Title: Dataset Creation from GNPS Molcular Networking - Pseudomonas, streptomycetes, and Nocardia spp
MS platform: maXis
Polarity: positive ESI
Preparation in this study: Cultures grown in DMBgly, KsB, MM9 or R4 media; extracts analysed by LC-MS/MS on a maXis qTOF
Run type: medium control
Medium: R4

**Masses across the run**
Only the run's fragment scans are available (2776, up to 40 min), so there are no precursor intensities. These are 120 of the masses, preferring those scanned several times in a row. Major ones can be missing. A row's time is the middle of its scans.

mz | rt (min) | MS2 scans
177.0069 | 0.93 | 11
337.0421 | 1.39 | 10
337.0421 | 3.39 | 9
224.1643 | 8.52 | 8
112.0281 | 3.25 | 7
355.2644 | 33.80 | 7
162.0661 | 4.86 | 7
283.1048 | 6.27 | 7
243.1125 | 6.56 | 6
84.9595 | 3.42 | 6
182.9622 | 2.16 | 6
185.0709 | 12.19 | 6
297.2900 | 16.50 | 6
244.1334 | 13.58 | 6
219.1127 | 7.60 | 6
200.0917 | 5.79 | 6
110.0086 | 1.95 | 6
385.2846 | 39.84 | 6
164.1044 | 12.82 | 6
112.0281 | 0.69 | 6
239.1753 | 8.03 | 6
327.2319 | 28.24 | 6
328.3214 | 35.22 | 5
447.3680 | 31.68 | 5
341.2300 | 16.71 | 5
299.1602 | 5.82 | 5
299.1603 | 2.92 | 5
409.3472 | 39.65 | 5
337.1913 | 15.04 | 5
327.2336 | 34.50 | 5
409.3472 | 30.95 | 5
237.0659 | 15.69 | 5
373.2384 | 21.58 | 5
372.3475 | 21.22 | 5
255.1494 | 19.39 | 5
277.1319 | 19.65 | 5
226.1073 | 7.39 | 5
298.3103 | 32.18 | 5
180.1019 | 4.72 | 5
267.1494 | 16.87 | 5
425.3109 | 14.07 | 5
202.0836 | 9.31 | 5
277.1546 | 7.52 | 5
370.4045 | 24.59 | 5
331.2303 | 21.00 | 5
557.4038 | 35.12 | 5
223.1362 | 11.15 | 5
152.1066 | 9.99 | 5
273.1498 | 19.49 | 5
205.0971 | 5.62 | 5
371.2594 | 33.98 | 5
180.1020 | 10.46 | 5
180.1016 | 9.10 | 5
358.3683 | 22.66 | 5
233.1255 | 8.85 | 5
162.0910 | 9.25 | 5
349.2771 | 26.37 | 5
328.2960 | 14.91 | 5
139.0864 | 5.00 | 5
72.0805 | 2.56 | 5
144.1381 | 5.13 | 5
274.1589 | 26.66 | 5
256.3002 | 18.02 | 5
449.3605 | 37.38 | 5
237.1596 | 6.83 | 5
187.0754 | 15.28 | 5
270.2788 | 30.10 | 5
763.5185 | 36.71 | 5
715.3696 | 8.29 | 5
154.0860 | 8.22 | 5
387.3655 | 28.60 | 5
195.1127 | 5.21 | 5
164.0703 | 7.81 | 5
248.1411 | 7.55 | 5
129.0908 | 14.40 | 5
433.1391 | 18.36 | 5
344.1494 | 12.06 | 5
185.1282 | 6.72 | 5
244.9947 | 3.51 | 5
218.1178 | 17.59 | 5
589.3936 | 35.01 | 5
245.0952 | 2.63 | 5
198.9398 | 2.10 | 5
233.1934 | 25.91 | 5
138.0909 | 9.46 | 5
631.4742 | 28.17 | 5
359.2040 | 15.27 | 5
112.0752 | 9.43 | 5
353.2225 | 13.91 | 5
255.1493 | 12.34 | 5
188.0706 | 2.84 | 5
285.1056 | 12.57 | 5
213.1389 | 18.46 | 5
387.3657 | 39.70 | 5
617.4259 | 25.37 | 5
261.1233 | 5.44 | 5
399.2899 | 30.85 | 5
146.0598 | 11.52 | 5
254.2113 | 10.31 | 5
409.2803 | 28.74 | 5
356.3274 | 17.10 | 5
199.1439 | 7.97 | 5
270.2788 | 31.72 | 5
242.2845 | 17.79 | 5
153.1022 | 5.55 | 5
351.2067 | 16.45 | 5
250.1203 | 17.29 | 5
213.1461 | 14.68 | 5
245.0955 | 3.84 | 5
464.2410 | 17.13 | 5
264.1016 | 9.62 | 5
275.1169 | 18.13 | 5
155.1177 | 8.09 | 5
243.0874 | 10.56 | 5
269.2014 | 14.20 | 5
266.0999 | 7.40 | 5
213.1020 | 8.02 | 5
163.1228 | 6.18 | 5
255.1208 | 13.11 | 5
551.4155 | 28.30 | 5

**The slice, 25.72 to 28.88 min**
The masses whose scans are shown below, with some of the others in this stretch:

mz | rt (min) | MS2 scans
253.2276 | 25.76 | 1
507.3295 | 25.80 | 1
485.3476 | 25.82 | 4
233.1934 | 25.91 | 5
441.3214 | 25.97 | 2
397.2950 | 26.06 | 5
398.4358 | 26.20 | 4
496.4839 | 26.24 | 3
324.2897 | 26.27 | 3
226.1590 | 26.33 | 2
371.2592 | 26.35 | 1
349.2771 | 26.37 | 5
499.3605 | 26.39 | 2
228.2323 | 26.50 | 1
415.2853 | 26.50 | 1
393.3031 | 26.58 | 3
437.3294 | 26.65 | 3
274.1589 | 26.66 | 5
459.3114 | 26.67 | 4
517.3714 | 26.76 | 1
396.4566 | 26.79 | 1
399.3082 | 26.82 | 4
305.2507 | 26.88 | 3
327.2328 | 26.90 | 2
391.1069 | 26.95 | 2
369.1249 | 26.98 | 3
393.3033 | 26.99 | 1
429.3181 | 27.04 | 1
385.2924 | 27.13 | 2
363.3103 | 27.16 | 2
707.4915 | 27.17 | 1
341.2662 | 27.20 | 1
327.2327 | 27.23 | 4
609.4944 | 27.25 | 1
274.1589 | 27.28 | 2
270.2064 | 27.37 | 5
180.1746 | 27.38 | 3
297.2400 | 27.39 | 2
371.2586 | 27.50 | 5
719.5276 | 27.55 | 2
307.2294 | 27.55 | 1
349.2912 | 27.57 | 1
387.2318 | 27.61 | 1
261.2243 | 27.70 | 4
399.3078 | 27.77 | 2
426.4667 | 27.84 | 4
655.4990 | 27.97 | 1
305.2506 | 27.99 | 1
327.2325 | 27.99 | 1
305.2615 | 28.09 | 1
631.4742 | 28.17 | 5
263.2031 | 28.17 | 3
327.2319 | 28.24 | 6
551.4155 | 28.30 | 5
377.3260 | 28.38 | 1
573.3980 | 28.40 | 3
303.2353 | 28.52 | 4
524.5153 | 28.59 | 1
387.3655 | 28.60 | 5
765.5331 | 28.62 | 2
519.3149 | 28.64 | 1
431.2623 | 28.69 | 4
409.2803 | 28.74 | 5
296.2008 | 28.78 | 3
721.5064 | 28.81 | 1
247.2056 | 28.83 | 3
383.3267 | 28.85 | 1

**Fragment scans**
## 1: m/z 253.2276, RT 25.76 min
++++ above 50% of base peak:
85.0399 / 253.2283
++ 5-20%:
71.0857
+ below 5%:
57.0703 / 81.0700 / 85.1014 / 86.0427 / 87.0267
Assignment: Likely formula C15H28N2O ([M+H]+, ion C15H29N2O+).
Possible structures for C15H28N2O [M+H]+ (probability): 2-cyano-N-dodecylacetamide, CCCCCCCCCCCCNC(=O)CC#N (0.27); not listed (0.73)
Peak formulas, by exact mass: 71.0857 C5H11+; 85.0399 C3H5N2O+; 253.2283 C15H29N2O+ precursor

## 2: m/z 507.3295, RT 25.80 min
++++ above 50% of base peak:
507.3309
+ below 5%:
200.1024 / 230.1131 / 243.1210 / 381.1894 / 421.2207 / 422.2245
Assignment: Tentative composition C27H48NaO7+.
Peak formulas, by exact mass: 243.1210 C10H20NaO5+; 381.1894 C18H30NaO7+; 421.2207 C21H34NaO7+ (C6H14 lost); 507.3309 C27H48NaO7+ precursor

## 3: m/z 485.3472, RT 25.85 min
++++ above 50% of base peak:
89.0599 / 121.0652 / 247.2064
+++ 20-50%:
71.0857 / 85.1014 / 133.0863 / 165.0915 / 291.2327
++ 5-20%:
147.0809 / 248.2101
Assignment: Tentatively CCCCCCCCCc1ccc(OCCOCCOCCOCCOCCOCCO)cc1 or a related isomer (C27H48O7, [M+H]+). Likely class: Phenol ethers.
Possible structures for C27H48O7 [M+H]+ (probability): CCCCCCCCCc1ccc(OCCOCCOCCOCCOCCOCCO)cc1 (0.32); CCCCCCC(C)(C)c1ccc(OCCOCCOCCOCCOCCOCCO)cc1 (0.12); CCC(C)CCC(CC)c1ccc(OCCOCCOCCOCCOCCOCCO)cc1 (0.04); not listed (0.52)
Peak formulas, by exact mass: 71.0857 C5H11+; 85.1014 C6H13+; 121.0652 C8H9O+; 147.0809 C10H11O+; 165.0915 C10H13O2+; 247.2064 C17H27O+; 291.2327 C19H31O2+

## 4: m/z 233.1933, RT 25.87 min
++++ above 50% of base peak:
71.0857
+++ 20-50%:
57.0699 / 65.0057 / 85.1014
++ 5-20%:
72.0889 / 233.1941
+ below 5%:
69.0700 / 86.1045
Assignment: Likely formula C13H28OS ([M+H]+, ion C13H29OS+).
Possible structures for C13H28OS [M+H]+ (probability): 1-methylsulfinyldodecane, CCCCCCCCCCCCS(C)=O (0.47); not listed (0.53)
Peak formulas, by exact mass: 57.0699 C4H9+; 65.0057 CH5OS+; 71.0857 C5H11+; 85.1014 C6H13+; 233.1941 C13H29OS+ precursor

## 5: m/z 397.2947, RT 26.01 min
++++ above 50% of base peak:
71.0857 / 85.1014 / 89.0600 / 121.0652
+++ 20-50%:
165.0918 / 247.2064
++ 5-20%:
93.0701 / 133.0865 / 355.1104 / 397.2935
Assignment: Likely formula C23H40O5 ([M+H]+, ion C23H41O5+).
Possible structures for C23H40O5 [M+H]+ (probability): nonoxynol 4, CCCCCCCCCc1ccc(OCCOCCOCCOCCO)cc1 (0.49); CCCCCCC(C)(C)c1ccc(OCCOCCOCCOCCO)cc1 (0.05); not listed (0.46)
Peak formulas, by exact mass: 71.0857 C5H11+; 85.1014 C6H13+; 93.0701 C7H9+; 121.0652 C8H9O+; 165.0918 C10H13O2+; 247.2064 C17H27O+; 397.2935 C23H41O5+ precursor

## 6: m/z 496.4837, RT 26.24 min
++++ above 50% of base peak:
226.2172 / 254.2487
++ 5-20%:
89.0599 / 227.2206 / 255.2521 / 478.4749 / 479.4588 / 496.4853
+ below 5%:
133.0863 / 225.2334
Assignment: Likely formula C30H61N3O2 ([M+H]+, ion C30H62N3O2+).
Possible structures for C30H61N3O2 [M+H]+ (probability): CCCCCCCCCCCCCC(=O)NCCNCCNC(=O)CCCCCCCCCCC (in silico) (0.22); not listed (0.78)
Peak formulas, by exact mass: 226.2172 C14H28NO+; 254.2487 C16H32NO+; 478.4749 C30H60N3O+ (H2O lost); 479.4588 C30H59N2O2+ (NH3 lost); 496.4853 C30H62N3O2+ precursor

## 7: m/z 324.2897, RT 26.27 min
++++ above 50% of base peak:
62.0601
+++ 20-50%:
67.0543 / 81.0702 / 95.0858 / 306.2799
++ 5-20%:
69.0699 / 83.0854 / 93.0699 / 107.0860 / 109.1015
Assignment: Lipid NAE 18:2 (C20H37NO2, [M+H]+); chains and positions are not fixed.
Peak formulas, by exact mass: 62.0601 C2H8NO+; 67.0543 C5H7+; 69.0699 C5H9+; 81.0702 C6H9+; 83.0854 C6H11+; 93.0699 C7H9+; 95.0858 C7H11+; 107.0860 C8H11+; 109.1015 C8H13+; 306.2799 C20H36NO+ (H2O lost)

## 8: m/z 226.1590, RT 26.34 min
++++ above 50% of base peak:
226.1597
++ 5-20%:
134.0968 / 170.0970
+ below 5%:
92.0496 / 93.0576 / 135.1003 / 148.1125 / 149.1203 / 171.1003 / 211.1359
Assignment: The ion is C16H20N+. Likely class: Benzene and substituted derivatives.
Peak formulas, by exact mass: 92.0496 C6H6N+; 134.0968 C9H12N+ (C7H8 lost); 148.1125 C10H14N+ (C6H6 lost); 149.1203 C10H15N+•; 170.0970 C12H12N+ (C4H8 lost); 226.1597 C16H20N+ precursor

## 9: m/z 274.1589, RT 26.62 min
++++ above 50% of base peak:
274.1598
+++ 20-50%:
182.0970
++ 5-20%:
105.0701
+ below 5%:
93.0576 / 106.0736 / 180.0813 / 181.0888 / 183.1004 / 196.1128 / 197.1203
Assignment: Likely formula C20H19N ([M+H]+, ion C20H20N+).
Peak formulas, by exact mass: 105.0701 C8H9+; 180.0813 C13H10N+ (C7H10 lost); 182.0970 C13H12N+ (C7H8 lost); 196.1128 C14H14N+ (C6H6 lost); 197.1203 C14H15N+•; 274.1598 C20H20N+ precursor

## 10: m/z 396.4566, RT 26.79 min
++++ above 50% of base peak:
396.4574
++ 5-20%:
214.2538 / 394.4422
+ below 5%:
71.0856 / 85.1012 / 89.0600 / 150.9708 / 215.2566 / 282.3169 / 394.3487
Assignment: The ion is C27H58N+.
Peak formulas, by exact mass: 71.0856 C5H11+; 85.1012 C6H13+; 214.2538 C14H32N+; 282.3169 C19H40N+; 396.4574 C27H58N+ precursor

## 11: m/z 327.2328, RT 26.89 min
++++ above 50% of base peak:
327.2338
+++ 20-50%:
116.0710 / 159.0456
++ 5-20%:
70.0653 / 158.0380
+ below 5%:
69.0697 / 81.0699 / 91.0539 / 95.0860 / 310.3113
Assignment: Small ions: 116.0710 C5H10NO2+, 95.0860 C7H11+, 91.0539 C7H7+, 81.0699 C6H9+, 70.0653 C4H8N+, 69.0697 C5H9+. Possible markers: 70.0653 (proline immonium).

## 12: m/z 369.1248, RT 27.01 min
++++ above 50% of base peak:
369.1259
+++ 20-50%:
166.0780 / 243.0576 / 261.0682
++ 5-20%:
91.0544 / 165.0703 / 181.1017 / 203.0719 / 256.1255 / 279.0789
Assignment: The ion is C21H22O4P+.
Peak formulas, by exact mass: 91.0544 C7H7+; 165.0703 C13H9+; 166.0780 C13H10+•; 181.1017 C14H13+; 256.1255 C20H16+•; 261.0682 C14H14O3P+; 279.0789 C14H16O4P+ (C7H6 lost); 369.1259 C21H22O4P+ precursor

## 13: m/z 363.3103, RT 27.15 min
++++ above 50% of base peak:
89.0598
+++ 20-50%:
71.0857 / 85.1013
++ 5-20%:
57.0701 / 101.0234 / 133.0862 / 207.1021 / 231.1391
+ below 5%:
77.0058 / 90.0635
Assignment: Likely 3,6,9,12-Tetraoxatetracosan-1-ol, CCCCCCCCCCCCOCCOCCOCCOCCO or a close isomer (C20H42O5, [M+H]+).
Peak formulas, by exact mass: 57.0701 C4H9+; 71.0857 C5H11+; 85.1013 C6H13+; 101.0234 C4H5O3+

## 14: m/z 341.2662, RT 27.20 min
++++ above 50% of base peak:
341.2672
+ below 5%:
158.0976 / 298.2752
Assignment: The ion is C18H38NaO4+. Another ion of the same compound would help confirm this.

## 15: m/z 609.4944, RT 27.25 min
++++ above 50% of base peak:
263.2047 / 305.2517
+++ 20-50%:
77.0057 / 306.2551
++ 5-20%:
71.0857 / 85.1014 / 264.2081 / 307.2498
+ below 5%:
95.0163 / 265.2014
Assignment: Tentative composition C34H73O4S2+. Another ion of the same compound would help confirm this.
Peak formulas, by exact mass: 71.0857 C5H11+; 77.0057 C2H5OS+; 85.1014 C6H13+; 263.2047 C14H31O2S+; 305.2517 C17H37O2S+

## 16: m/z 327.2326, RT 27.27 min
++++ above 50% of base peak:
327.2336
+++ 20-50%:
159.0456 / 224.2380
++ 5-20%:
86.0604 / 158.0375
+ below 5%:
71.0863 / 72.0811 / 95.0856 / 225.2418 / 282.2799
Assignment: Tentative composition C17H36NaO2S+.
Peak formulas, by exact mass: 71.0863 C5H11+; 95.0856 C7H11+; 159.0456 C5H12NaO2S+; 327.2336 C17H36NaO2S+ precursor

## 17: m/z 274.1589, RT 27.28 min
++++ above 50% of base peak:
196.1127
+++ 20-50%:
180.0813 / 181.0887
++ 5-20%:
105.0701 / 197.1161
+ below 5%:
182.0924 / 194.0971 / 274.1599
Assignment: [M+H]+ of C20H19N; best candidate, uncertain: N-phenyl-2-(1-phenylethyl)aniline, CC(c1ccccc1)c1ccccc1Nc1ccccc1.
Possible structures for C20H19N [M+H]+ (probability): N-phenyl-2-(1-phenylethyl)aniline, CC(c1ccccc1)c1ccccc1Nc1ccccc1 (0.68); not listed (0.32)
Peak formulas, by exact mass: 105.0701 C8H9+; 180.0813 C13H10N+ (C7H10 lost); 181.0887 C13H11N+•; 194.0971 C14H12N+ (C6H8 lost); 196.1127 C14H14N+ (C6H6 lost); 274.1599 C20H20N+ precursor

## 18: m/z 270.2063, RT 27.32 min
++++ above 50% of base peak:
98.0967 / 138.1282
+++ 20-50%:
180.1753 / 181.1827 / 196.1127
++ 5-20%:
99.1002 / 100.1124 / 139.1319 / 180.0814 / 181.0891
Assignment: Likely formula C15H27NO3 ([M+H]+, ion C15H28NO3+).
Peak formulas, by exact mass: 98.0967 C6H12N+; 100.1124 C6H14N+; 138.1282 C9H16N+; 180.1753 C12H22N+ (C3H6O3 lost)

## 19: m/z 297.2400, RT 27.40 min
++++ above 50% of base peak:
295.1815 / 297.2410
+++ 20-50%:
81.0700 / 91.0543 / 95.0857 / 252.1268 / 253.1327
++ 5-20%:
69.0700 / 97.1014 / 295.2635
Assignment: Small ions: 97.1014 C7H13+, 95.0857 C7H11+, 91.0543 C7H7+, 81.0700 C6H9+, 69.0700 C5H9+. Possible markers: 91.0543 (benzyl or tropylium).

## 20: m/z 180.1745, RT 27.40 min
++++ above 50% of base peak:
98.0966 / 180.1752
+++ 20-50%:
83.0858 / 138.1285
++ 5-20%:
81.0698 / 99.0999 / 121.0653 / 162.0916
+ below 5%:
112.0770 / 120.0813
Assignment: Likely formula C12H21N ([M+H]+, ion C12H22N+).
Possible structures for C12H21N [M+H]+ (probability): N,N-bis(prop-2-enyl)cyclohexanamine, C=CCN(CC=C)C1CCCCC1 (0.11); not listed (0.89)
Peak formulas, by exact mass: 81.0698 C6H9+ (C6H13N lost); 83.0858 C6H11+ (C6H11N lost); 98.0966 C6H12N+ (C6H10 lost); 138.1285 C9H16N+ (C3H6 lost); 180.1752 C12H22N+ precursor

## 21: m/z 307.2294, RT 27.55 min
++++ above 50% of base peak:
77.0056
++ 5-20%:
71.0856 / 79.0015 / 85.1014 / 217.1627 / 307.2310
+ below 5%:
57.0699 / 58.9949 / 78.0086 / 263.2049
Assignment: Tentatively 2-(2-dodecylsulfinylethoxy)ethanol, CCCCCCCCCCCCS(=O)CCOCCO or a related isomer (C16H34O3S, [M+H]+).
Possible structures for C16H34O3S [M+H]+ (probability): 2-(2-dodecylsulfinylethoxy)ethanol, CCCCCCCCCCCCS(=O)CCOCCO (0.42); not listed (0.58)
Peak formulas, by exact mass: 71.0856 C5H11+; 77.0056 C2H5OS+; 85.1014 C6H13+; 217.1627 C12H25OS+ (C4H10O2 lost); 307.2310 C16H35O3S+ precursor

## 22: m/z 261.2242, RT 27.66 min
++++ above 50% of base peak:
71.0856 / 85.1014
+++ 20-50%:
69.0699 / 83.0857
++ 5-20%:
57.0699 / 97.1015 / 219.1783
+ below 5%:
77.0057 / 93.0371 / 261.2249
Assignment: Likely formula C15H32OS ([M+H]+, ion C15H33OS+).
Possible structures for C15H32OS [M+H]+ (probability): 1-propylsulfinyldodecane, CCCCCCCCCCCCS(=O)CCC (0.21); not listed (0.79)
Peak formulas, by exact mass: 57.0699 C4H9+; 69.0699 C5H9+; 71.0856 C5H11+; 77.0057 C2H5OS+; 83.0857 C6H11+; 85.1014 C6H13+; 93.0371 C3H9OS+; 97.1015 C7H13+; 219.1783 C12H27OS+ (C3H6 lost); 261.2249 C15H33OS+ precursor

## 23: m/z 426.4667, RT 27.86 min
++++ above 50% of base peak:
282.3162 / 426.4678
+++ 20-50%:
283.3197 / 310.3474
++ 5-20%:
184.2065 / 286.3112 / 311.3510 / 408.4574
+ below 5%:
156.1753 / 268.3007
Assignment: The ion is C28H60NO+.
Possible structures for C28H59NO [M+H]+ (probability): CCCCCCCCCC[N+]([O-])(CCCCCCCC)CCCCCCCCCC (in silico) (0.21); not listed (0.79)
Peak formulas, by exact mass: 156.1753 C10H22N+; 184.2065 C12H26N+; 282.3162 C19H40N+; 286.3112 C18H40NO+; 310.3474 C21H44N+; 408.4574 C28H58N+ (H2O lost); 426.4678 C28H60NO+ precursor

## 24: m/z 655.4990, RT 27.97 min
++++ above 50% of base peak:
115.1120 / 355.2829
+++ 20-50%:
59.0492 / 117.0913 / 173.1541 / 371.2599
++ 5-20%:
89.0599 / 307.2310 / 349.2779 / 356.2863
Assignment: Small ions: 89.0599 C4H9O2+, 59.0492 C3H7O+.

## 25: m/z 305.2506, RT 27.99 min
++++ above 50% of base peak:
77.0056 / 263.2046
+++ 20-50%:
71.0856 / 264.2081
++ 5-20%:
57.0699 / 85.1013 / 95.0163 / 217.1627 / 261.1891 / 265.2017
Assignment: Likely formula C17H36O2S ([M+H]+, ion C17H37O2S+).
Possible structures for C17H36O2S [M+H]+ (probability): CCCCCCCCCCCCS(=O)CCOC(C)C (in silico) (0.16); not listed (0.84)
Peak formulas, by exact mass: 57.0699 C4H9+; 71.0856 C5H11+; 77.0056 C2H5OS+; 85.1013 C6H13+; 95.0163 C2H7O2S+; 217.1627 C12H25OS+ (C5H12O lost); 261.1891 C14H29O2S+ (C3H8 lost); 263.2046 C14H31O2S+ (C3H6 lost)

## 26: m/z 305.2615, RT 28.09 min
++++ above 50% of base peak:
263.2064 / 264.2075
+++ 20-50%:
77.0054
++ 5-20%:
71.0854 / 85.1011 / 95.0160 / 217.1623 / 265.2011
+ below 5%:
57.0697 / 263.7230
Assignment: Small ions: 85.1011 C6H13+, 71.0854 C5H11+.

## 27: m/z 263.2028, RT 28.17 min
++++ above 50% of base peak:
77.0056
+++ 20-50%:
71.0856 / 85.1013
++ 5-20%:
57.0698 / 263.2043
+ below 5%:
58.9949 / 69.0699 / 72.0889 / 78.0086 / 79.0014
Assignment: Ranked ion formulas (unconfirmed): C14H31O2S+ 0.11. Small ions: 85.1013 C6H13+, 71.0856 C5H11+, 57.0698 C4H9+.

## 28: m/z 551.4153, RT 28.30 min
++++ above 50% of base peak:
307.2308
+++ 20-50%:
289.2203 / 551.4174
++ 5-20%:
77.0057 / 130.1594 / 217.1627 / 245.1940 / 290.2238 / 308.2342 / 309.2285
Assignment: Likely formula C30H62O4S2 ([M+H]+, ion C30H63O4S2+).
Possible structures for C30H62O4S2 [M+H]+ (probability): CCCCCCCCCCCCS(=O)CCOCCOCCS(=O)CCCCCCCCCCCC (in silico) (0.19); not listed (0.81)
Peak formulas, by exact mass: 77.0057 C2H5OS+; 217.1627 C12H25OS+; 245.1940 C14H29OS+; 289.2203 C16H33O2S+; 307.2308 C16H35O3S+; 551.4174 C30H63O4S2+ precursor

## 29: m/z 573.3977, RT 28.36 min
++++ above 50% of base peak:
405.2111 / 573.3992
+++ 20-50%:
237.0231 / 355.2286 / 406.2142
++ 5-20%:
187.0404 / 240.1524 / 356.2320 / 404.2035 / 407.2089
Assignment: Tentative composition C30H62NaO4S2+.
Peak formulas, by exact mass: 355.2286 C18H36NaO3S+; 405.2111 C18H38NaO4S2+; 573.3992 C30H62NaO4S2+ precursor

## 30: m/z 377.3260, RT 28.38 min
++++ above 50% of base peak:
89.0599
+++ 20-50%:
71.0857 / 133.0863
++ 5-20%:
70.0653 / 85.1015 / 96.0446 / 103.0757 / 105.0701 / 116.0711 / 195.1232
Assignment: Small ions: 116.0711 C5H10NO2+, 105.0701 C8H9+, 89.0599 C4H9O2+, 85.1015 C6H13+, 71.0857 C5H11+, 70.0653 C4H8N+. Possible markers: 89.0599 (polyethylene glycol unit).

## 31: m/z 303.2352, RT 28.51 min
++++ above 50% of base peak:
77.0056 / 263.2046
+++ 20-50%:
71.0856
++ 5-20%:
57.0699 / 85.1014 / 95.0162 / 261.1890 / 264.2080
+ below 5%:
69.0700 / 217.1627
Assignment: Ranked ion formulas (unconfirmed): C17H35O2S+ 0.47. Small ions: 85.1014 C6H13+, 71.0856 C5H11+, 57.0699 C4H9+.

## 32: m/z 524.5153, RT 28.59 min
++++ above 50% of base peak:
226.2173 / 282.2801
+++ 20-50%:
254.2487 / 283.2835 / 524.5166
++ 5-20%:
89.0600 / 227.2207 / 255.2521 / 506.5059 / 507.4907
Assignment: Tentatively N-[2-[2-(dodecanoylamino)ethylamino]ethyl]hexadecanamide, CCCCCCCCCCCCCCCC(=O)NCCNCCNC(=O)CCCCCCCCCCC or a related isomer (C32H65N3O2, [M+H]+). Likely class: Fatty Acyls.
Possible structures for C32H65N3O2 [M+H]+ (probability): N-[2-[2-(dodecanoylamino)ethylamino]ethyl]hexadecanamide, CCCCCCCCCCCCCCCC(=O)NCCNCCNC(=O)CCCCCCCCCCC (0.40); not listed (0.60)
Peak formulas, by exact mass: 226.2173 C14H28NO+; 254.2487 C16H32NO+; 282.2801 C18H36NO+; 506.5059 C32H64N3O+ (H2O lost); 507.4907 C32H63N2O2+ (NH3 lost); 524.5166 C32H66N3O2+ precursor

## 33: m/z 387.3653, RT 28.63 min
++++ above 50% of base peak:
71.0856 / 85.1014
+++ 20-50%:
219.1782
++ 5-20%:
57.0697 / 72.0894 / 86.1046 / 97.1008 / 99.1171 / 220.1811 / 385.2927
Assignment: Likely formula C24H50OS ([M+H]+, ion C24H51OS+).
Possible structures for C24H50OS [M+H]+ (probability): 1-dodecylsulfinyldodecane, CCCCCCCCCCCCS(=O)CCCCCCCCCCCC (0.30); 5-dodecan-5-ylsulfinyldodecane, CCCCCCCC(CCCC)S(=O)C(CCCC)CCCCCCC (0.06); not listed (0.64)
Peak formulas, by exact mass: 57.0697 C4H9+; 71.0856 C5H11+; 85.1014 C6H13+; 97.1008 C7H13+; 99.1171 C7H15+; 219.1782 C12H27OS+

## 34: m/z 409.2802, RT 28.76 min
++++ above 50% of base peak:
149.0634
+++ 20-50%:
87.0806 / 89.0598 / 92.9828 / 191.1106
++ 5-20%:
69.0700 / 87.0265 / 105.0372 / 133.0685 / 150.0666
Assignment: Ranked ion formulas (unconfirmed): C21H45O3S2+ 0.16. Small ions: 89.0598 C4H9O2+, 69.0700 C5H9+. Possible markers: 89.0598 (polyethylene glycol unit).

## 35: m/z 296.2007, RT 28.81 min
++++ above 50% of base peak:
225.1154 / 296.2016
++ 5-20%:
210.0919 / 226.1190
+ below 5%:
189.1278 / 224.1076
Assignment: The ion is C20H26NO+.
Peak formulas, by exact mass: 189.1278 C13H17O+; 210.0919 C14H12NO+ (C6H14 lost); 224.1076 C15H14NO+ (C5H12 lost); 225.1154 C15H15NO+•; 296.2016 C20H26NO+ precursor

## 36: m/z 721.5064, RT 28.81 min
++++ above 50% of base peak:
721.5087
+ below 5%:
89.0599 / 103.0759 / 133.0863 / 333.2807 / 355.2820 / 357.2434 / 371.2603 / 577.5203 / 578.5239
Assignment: Small ions: 103.0759 C5H11O2+, 89.0599 C4H9O2+. Possible markers: 89.0599 (polyethylene glycol unit).

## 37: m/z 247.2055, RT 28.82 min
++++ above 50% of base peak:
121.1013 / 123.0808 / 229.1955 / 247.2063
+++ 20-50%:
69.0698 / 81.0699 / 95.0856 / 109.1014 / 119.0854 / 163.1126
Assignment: The ion is C17H27O+.
Possible structures for C17H26O [M+H]+ (probability): Acetylcedrene, CC(=O)C1=C(C)C2CC3(C1)C(C)CCC3C2(C)C (0.09); C=C1CCC23CC1C(C)(C)C2C(C(C)=O)CC3C (0.04); not listed (0.87)
Peak formulas, by exact mass: 69.0698 C5H9+; 81.0699 C6H9+; 95.0856 C7H11+; 109.1014 C8H13+; 119.0854 C9H11+; 121.1013 C9H13+; 123.0808 C8H11O+; 163.1126 C11H15O+ (C6H12 lost); 229.1955 C17H25+ (H2O lost); 247.2063 C17H27O+ precursor

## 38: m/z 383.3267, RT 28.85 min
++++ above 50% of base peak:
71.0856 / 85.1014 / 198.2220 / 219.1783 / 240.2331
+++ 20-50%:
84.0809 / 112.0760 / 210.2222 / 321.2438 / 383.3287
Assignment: Ranked ion formulas (unconfirmed): C22H43N2O3+ 0.28. Small ions: 85.1014 C6H13+, 84.0809 C5H10N+, 71.0856 C5H11+. Possible markers: 84.0809 (lysine or pipecolate immonium).

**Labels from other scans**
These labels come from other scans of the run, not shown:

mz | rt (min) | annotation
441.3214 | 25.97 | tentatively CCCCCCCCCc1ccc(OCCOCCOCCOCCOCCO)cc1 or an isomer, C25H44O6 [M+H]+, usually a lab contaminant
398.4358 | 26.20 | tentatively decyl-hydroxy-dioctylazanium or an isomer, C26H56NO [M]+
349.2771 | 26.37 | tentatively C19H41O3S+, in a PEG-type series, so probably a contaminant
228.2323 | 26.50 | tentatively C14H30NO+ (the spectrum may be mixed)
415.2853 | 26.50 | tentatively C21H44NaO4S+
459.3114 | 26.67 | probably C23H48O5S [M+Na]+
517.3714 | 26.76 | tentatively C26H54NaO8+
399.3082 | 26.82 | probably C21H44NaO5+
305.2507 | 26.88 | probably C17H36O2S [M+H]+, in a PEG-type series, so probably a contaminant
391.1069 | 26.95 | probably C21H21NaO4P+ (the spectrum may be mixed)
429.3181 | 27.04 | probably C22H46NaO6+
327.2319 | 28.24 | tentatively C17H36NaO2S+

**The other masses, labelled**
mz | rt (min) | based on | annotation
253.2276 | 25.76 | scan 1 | probably C15H28N2O [M+H]+
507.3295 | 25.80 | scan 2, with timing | probably [M+Na]+ of the molecule that gives 485.3476 (tentatively CCCCCCCCCc1ccc(OCCOCCOCCOCCOCCOCCO)cc1 or an isomer), usually a lab contaminant
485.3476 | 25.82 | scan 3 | tentatively CCCCCCCCCc1ccc(OCCOCCOCCOCCOCCOCCO)cc1 or an isomer, C27H48O7 [M+H]+, usually a lab contaminant
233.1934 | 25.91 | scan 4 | probably C13H28OS [M+H]+
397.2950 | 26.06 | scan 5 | probably C23H40O5 [M+H]+, in a PEG-type series, so probably a contaminant
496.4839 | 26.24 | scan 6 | probably C30H61N3O2 [M+H]+
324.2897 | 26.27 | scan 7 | NAE 18:2, C20H37NO2 [M+H]+
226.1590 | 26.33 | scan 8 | C16H20N+
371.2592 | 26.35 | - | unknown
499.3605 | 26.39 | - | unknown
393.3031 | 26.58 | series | likely a PEG-type polymer or detergent, in a series with steps of C2H4O
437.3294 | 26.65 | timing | probably [M+H]+ of the molecule that gives 459.3114 (C23H48O5S)
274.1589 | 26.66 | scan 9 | probably C20H19N [M+H]+
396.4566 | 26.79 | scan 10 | C27H58N+
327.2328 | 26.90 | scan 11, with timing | probably [M+Na]+ of the molecule that gives 305.2507 (C17H36O2S), in a PEG-type series, so probably a contaminant
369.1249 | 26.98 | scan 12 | C21H22O4P+
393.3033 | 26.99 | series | likely a PEG-type polymer or detergent, in a series with steps of C2H4O
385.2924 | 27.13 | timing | probably [M+Na]+ of the molecule that gives 363.3103 (likely 3,6,9,12-Tetraoxatetracosan-1-ol or an isomer), usually a lab contaminant
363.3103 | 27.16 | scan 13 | likely 3,6,9,12-Tetraoxatetracosan-1-ol or an isomer, C20H42O5 [M+H]+, usually a lab contaminant
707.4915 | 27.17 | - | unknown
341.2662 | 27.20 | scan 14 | probably C18H38NaO4+
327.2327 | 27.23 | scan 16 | tentatively C17H36NaO2S+
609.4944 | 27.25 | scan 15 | tentatively C34H73O4S2+
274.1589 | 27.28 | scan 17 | tentatively N-phenyl-2-(1-phenylethyl)aniline, C20H19N [M+H]+, usually a lab contaminant
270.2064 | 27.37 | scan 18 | probably C15H27NO3 [M+H]+
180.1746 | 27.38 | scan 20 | probably C12H21N [M+H]+
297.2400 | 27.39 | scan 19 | unknown
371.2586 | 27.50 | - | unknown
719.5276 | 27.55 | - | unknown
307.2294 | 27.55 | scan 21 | tentatively 2-(2-dodecylsulfinylethoxy)ethanol or an isomer, C16H34O3S [M+H]+
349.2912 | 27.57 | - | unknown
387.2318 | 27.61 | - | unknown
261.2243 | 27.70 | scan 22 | probably C15H32OS [M+H]+, in a PEG-type series, so probably a contaminant
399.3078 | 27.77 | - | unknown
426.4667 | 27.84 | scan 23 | C28H60NO+
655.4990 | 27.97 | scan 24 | unknown
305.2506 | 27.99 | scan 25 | probably C17H36O2S [M+H]+, in a PEG-type series, so probably a contaminant
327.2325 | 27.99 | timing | probably [M+Na]+ of the molecule that gives 305.2506 (C17H36O2S), in a PEG-type series, so probably a contaminant
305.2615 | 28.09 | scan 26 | unknown
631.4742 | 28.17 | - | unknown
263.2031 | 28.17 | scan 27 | unknown
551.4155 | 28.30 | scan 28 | probably C30H62O4S2 [M+H]+
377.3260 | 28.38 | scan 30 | unknown
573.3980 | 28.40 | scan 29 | tentatively C30H62NaO4S2+
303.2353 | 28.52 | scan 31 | unknown
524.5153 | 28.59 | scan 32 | tentatively N-[2-[2-(dodecanoylamino)ethylamino]ethyl]hexadecanamide or an isomer, C32H65N3O2 [M+H]+
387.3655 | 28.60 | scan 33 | probably C24H50OS [M+H]+
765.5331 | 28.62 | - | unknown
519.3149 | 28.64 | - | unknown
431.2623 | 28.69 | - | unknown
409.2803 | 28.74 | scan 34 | unknown
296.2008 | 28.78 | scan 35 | C20H26NO+
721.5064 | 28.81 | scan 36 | unknown
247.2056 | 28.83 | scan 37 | C17H27O+
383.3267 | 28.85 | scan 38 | unknown

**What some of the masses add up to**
- At 25.82 min, 2 masses probably come from one molecule, tentatively CCCCCCCCCc1ccc(OCCOCCOCCOCCOCCOCCO)cc1 or an isomer (C27H48O7), usually a lab contaminant: 485.3476 [M+H]+ and 507.3295 [M+Na]+.
- At 26.67 min, 2 masses probably come from one molecule, C23H48O5S: 459.3114 [M+Na]+ and 437.3294 [M+H]+.
- At 26.88 min, 2 masses probably come from one molecule, C17H36O2S, in a PEG-type series, so probably a contaminant: 305.2507 [M+H]+ and 327.2328 [M+Na]+.
- At 27.16 min, 2 masses probably come from one molecule, likely 3,6,9,12-Tetraoxatetracosan-1-ol or an isomer (C20H42O5), usually a lab contaminant: 363.3103 [M+H]+ and 385.2924 [M+Na]+.
- At 27.99 min, 2 masses probably come from one molecule, C17H36O2S, in a PEG-type series, so probably a contaminant: 305.2506 [M+H]+ and 327.2325 [M+Na]+.